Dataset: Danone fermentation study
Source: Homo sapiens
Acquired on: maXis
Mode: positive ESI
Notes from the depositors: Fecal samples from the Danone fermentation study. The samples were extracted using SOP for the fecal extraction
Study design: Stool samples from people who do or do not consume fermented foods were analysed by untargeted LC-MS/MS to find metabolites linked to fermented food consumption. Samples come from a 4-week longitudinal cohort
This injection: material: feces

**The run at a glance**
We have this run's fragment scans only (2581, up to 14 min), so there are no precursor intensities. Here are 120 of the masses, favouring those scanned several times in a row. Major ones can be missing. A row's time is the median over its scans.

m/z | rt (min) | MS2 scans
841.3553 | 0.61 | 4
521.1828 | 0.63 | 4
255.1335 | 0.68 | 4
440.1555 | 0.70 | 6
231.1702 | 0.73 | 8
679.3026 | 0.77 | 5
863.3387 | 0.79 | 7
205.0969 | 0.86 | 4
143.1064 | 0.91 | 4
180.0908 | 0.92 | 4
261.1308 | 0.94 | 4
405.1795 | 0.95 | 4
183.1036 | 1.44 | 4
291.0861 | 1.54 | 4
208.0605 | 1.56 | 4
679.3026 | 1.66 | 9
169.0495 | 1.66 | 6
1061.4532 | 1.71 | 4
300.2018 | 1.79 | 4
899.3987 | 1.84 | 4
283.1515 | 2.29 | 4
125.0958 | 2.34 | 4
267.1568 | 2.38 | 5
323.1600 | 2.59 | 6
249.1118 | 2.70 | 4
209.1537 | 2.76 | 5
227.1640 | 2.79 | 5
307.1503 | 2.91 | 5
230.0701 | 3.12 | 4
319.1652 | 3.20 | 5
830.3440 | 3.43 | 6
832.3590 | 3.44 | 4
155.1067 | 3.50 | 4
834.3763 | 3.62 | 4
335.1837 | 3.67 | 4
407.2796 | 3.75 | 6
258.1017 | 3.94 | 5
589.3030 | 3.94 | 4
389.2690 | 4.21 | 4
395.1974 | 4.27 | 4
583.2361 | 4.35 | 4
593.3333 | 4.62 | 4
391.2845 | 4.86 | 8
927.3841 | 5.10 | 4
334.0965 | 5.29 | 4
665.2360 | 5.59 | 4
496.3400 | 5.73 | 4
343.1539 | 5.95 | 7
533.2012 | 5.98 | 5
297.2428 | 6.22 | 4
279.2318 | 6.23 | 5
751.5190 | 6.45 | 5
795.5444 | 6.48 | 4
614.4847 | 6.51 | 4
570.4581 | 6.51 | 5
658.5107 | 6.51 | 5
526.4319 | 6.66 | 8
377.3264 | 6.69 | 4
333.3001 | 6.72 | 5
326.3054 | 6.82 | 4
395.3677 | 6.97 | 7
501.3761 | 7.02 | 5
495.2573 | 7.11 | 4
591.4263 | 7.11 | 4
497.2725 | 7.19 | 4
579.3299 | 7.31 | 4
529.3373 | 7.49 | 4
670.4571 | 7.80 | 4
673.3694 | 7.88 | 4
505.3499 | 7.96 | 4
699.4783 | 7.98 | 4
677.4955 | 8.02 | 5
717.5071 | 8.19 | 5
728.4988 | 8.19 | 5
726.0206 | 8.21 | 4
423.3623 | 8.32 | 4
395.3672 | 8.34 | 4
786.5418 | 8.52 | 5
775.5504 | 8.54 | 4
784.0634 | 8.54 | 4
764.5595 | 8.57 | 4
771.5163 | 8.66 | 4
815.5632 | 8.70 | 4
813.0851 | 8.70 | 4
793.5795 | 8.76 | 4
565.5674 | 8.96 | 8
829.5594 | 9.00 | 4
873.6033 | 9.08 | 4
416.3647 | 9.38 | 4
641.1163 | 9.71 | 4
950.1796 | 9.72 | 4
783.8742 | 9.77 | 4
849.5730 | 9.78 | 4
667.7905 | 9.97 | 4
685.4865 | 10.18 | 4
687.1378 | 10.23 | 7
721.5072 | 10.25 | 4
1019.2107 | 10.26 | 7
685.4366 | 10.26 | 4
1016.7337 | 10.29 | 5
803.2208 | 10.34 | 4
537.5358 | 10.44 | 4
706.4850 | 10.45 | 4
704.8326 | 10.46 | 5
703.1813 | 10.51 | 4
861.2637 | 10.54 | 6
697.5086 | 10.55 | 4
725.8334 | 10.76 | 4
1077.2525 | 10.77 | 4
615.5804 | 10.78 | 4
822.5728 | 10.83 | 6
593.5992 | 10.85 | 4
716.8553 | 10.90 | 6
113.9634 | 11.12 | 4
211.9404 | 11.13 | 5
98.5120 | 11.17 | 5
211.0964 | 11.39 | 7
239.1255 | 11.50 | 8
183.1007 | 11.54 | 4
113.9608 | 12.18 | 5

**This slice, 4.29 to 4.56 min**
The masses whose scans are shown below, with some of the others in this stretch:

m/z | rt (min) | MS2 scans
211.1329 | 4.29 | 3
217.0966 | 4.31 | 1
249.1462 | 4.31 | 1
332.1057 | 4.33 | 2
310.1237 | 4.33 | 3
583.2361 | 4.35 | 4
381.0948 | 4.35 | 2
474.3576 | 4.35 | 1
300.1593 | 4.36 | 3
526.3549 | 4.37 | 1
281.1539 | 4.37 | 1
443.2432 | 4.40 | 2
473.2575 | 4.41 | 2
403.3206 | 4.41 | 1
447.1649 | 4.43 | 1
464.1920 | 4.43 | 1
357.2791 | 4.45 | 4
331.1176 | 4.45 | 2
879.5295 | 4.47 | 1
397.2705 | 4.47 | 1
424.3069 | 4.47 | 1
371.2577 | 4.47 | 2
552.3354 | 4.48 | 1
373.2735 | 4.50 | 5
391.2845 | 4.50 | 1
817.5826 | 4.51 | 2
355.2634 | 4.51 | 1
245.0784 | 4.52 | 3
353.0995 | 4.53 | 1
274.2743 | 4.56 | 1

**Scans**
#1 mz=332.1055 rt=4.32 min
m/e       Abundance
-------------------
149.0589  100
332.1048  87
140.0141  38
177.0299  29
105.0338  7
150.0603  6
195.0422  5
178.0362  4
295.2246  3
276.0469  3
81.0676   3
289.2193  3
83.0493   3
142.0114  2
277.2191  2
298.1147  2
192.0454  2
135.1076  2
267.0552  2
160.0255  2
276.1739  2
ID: Ion formula probably C18H19ClNO3+. A better scan would help confirm this. Estimated probability 0.77.
Peaks: m/z 105.0338 C7H5O+; m/z 149.0589 C9H9O2+; m/z 177.0299 C7H10ClO3+; m/z 332.1048 C18H19ClNO3+ precursor

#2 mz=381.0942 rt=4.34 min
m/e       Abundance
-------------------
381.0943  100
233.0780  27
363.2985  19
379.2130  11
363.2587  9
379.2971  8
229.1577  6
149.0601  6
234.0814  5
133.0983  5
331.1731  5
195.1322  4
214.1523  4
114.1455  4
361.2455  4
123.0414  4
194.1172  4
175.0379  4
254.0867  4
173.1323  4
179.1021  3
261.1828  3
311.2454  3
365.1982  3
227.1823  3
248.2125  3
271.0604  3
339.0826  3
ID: Ion formula probably C19H18NaO7+.

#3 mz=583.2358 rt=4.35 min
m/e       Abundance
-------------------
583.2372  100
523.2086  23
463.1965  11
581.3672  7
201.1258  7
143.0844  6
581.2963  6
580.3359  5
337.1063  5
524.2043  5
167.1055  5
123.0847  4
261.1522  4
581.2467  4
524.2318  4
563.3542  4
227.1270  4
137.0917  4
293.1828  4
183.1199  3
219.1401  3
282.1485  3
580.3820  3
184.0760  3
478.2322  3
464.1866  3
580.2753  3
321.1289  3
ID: Composition C26H40NaO13+; not identified further. A better scan would help confirm this.

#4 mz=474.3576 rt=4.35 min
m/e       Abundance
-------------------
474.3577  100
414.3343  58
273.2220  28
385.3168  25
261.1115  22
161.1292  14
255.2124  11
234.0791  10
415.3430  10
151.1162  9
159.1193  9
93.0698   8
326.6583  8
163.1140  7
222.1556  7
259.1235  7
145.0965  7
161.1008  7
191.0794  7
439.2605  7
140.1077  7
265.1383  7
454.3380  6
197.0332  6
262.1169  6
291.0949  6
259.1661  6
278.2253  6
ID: Composition C29H48NO4+; not identified further.

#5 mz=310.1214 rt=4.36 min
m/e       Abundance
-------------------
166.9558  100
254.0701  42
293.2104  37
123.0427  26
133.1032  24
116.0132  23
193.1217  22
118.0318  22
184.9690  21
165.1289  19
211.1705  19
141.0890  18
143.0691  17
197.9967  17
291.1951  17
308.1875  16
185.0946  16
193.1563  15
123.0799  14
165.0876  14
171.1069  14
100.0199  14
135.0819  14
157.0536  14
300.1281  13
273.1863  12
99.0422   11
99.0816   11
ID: Small ions: 123.0799 C8H11O+. No formula scored well. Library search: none.

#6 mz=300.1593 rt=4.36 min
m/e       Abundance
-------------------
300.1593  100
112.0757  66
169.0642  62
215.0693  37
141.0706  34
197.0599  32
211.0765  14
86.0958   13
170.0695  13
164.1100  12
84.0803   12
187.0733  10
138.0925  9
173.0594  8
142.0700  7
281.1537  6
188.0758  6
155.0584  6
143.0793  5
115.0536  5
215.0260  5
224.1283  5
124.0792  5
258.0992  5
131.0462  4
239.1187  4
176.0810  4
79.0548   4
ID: Likely formula C18H21NO3 ([M+H]+, ion C18H22NO3+). Estimated probability 0.88.
Possible structures for C18H21NO3 [M+H]+ (probability): O=C(CC=CC=Cc1ccc2c(c1)OCO2)N1CCCCC1, p=6%; CC(C=CC(=O)N1CCCCC1)=Cc1ccc2c(c1)OCO2, p=4%; none of these, p=90%
Peaks: m/z 79.0548 C6H7+; m/z 84.0803 C5H10N+; m/z 86.0958 C5H12N+; m/z 112.0757 C6H10NO+; m/z 115.0536 C9H7+; m/z 169.0642 C12H9O+; m/z 173.0594 C11H9O2+; m/z 197.0599 C13H9O2+; m/z 215.0693 C13H11O3+ loss of C5H11N; m/z 224.1283 C12H18NO3+ loss of C6H4; m/z 300.1593 C18H22NO3+ precursor

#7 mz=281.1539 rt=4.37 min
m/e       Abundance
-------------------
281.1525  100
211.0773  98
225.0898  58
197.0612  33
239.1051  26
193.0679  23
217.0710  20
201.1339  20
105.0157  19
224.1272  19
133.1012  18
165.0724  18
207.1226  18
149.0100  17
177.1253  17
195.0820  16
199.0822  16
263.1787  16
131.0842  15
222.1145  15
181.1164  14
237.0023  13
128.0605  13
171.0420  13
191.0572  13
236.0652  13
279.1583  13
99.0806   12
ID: Ion formula probably C19H21O2+.

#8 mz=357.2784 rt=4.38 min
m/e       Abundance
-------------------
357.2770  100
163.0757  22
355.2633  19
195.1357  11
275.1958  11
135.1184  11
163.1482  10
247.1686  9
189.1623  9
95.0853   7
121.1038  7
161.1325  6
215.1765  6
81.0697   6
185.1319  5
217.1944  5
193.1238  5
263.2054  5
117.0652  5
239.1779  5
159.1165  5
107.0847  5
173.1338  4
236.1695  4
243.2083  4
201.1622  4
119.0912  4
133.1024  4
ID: Composition C24H37O2+; not identified further.

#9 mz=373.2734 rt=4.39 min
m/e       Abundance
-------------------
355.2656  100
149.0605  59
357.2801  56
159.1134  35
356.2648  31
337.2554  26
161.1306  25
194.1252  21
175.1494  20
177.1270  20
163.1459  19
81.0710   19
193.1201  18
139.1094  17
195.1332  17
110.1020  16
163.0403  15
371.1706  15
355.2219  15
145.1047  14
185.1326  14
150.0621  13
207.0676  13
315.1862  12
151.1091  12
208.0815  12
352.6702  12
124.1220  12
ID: Composition C24H37O3+; not identified further.

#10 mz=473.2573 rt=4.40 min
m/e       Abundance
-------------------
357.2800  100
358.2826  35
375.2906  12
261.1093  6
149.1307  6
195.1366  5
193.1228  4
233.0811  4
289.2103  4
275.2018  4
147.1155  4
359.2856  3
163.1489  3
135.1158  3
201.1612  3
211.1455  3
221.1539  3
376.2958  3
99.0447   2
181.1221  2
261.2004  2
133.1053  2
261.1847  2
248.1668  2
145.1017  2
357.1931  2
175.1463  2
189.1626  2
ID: Ursodeoxycholic acid 3-sulfate, CC(CCC(=O)O)C1CCC2C3C(O)CC4CC(OS(=O)(=O)O)CCC4(C)C3CCC12C or a close isomer (C24H40O7S, [M+H]+). Estimated probability 0.94. Likely class: Steroids and steroid derivatives.
Possible structures for C24H40O7S [M+H]+ (probability): Ursodeoxycholic acid 3-sulfate, CC(CCC(=O)O)C1CCC2C3C(O)CC4CC(OS(=O)(=O)O)CCC4(C)C3CCC12C, p=18%; Chenodeoxycholic acid sulfate, CC(CCC(=O)O)C1CCC2C3C(OS(=O)(=O)O)CC4CC(O)CCC4(C)C3CCC12C, p=8%; deoxycholic acid 12-sulfate, CC(CCC(=O)O)C1CCC2C3CCC4CC(O)CCC4(C)C3CC(OS(=O)(=O)O)C12C, p=4%; none of these, p=70%
Peaks: m/z 195.1366 C12H19O2+; m/z 357.2800 C21H41O2S+

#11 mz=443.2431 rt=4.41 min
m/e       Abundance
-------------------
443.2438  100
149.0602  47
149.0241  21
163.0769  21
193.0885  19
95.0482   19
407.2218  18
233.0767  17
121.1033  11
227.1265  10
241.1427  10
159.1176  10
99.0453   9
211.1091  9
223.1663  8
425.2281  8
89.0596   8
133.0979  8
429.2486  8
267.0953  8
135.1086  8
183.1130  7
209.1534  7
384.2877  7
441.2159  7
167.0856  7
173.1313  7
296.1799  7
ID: Ion formula probably C26H35O6+.

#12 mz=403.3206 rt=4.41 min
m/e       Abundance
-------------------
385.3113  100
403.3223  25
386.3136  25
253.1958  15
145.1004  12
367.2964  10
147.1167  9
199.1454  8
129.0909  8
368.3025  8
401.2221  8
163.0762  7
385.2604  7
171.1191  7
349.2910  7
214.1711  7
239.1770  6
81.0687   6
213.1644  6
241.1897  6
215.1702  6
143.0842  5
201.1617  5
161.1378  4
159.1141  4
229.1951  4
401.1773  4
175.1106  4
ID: Composition C26H43O3+; not identified further. A better scan would help confirm this.

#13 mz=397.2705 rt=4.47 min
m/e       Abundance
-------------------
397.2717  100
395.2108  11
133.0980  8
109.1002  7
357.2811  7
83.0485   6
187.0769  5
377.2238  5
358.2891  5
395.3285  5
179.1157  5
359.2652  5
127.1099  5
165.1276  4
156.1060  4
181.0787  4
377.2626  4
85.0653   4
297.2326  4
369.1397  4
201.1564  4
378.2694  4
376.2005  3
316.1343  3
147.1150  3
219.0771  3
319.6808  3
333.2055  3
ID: Ion formula probably C24H38NaO3+. A better scan would help confirm this.

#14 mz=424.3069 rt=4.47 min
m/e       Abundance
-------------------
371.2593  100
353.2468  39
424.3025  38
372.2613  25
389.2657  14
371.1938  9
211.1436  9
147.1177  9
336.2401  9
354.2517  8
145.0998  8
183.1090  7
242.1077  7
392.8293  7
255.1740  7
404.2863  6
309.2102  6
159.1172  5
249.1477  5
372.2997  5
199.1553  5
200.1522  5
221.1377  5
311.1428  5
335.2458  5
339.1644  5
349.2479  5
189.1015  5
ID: Composition C24H42NO5+; not identified further. A better scan would help confirm this.

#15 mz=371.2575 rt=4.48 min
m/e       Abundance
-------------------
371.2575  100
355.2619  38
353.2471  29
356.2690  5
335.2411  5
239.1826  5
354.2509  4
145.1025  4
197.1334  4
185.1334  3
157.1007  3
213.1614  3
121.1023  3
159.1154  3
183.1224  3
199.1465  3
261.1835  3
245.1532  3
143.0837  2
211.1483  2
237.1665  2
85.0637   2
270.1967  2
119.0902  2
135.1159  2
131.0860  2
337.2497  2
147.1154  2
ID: Composition C24H35O3+; not identified further. A better scan would help confirm this.

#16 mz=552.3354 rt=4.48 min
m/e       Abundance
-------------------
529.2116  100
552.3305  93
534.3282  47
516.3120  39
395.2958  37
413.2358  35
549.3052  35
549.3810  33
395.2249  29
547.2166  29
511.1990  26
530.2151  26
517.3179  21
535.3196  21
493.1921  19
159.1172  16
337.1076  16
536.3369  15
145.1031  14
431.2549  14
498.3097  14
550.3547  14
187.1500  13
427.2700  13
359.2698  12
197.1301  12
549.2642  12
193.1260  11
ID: Ion formula probably C30H50NO6S+.

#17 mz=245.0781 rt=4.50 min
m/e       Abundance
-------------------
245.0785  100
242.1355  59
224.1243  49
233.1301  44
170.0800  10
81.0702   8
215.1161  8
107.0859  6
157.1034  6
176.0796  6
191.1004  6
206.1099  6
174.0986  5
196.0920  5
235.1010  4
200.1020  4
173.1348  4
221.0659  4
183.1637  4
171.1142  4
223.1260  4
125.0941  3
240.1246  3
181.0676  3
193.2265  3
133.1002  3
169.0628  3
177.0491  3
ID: Ion formula probably C12H14NaO4+. A better scan would help confirm this. Much of the strong signal is not assigned to this ion.

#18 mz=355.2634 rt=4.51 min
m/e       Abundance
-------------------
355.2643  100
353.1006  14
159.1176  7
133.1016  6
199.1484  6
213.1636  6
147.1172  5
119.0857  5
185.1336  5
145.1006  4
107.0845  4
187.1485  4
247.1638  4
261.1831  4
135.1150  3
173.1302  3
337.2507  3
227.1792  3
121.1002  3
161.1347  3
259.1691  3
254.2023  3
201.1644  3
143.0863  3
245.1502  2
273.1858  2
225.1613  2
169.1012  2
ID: Precursor loses H2O to 337.2507. Small ions: 145.1006 C11H13+. No formula scored well. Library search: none.

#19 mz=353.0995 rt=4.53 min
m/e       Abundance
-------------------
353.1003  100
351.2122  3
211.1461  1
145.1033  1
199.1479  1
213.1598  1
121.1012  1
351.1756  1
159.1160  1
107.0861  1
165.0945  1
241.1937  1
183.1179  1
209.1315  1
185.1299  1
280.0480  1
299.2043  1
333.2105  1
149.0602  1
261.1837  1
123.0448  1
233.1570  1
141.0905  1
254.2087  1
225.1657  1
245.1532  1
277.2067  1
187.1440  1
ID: Ion formula probably C18H18NaO6+. A better scan would help confirm this.

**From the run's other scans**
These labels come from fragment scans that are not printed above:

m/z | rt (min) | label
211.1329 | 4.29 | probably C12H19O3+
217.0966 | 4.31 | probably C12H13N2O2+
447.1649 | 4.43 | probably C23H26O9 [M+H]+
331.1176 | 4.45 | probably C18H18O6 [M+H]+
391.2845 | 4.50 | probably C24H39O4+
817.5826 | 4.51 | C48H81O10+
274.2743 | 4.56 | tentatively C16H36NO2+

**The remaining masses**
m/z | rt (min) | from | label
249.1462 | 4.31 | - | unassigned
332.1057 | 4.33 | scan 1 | tentatively C18H19ClNO3+
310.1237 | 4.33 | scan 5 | unassigned
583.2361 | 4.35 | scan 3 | probably C26H40NaO13+
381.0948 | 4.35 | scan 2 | tentatively C19H18NaO7+
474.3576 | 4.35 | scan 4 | probably C29H48NO4+
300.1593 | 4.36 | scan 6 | probably C18H21NO3 [M+H]+
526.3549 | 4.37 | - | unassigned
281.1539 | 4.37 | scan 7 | tentatively C19H21O2+
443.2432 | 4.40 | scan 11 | tentatively C26H35O6+
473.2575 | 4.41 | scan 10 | Ursodeoxycholic acid 3-sulfate or an isomer, C24H40O7S [M+H]+
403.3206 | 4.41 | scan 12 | probably C26H43O3+
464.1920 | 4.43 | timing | probably [M+NH4]+ of the molecule that gives 447.1649 (C23H26O9)
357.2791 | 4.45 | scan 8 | probably C24H37O2+
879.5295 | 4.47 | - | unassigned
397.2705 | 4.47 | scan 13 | tentatively C24H38NaO3+
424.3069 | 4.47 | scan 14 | probably C24H42NO5+
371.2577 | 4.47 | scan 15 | probably C24H35O3+
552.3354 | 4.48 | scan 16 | tentatively C30H50NO6S+
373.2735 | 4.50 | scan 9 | probably C24H37O3+
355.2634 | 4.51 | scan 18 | unassigned
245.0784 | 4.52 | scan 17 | tentatively C12H14NaO4+ (the spectrum may be mixed)
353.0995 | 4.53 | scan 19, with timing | probably [M+Na]+ of the molecule that gives 331.1176 (C18H18O6)

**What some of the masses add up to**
- At 4.43 min, 2 masses probably come from one molecule, C23H26O9: 447.1649 [M+H]+ and 464.1920 [M+NH4]+.
- At 4.45 min, 2 masses probably come from one molecule, C18H18O6: 331.1176 [M+H]+ and 353.0995 [M+Na]+.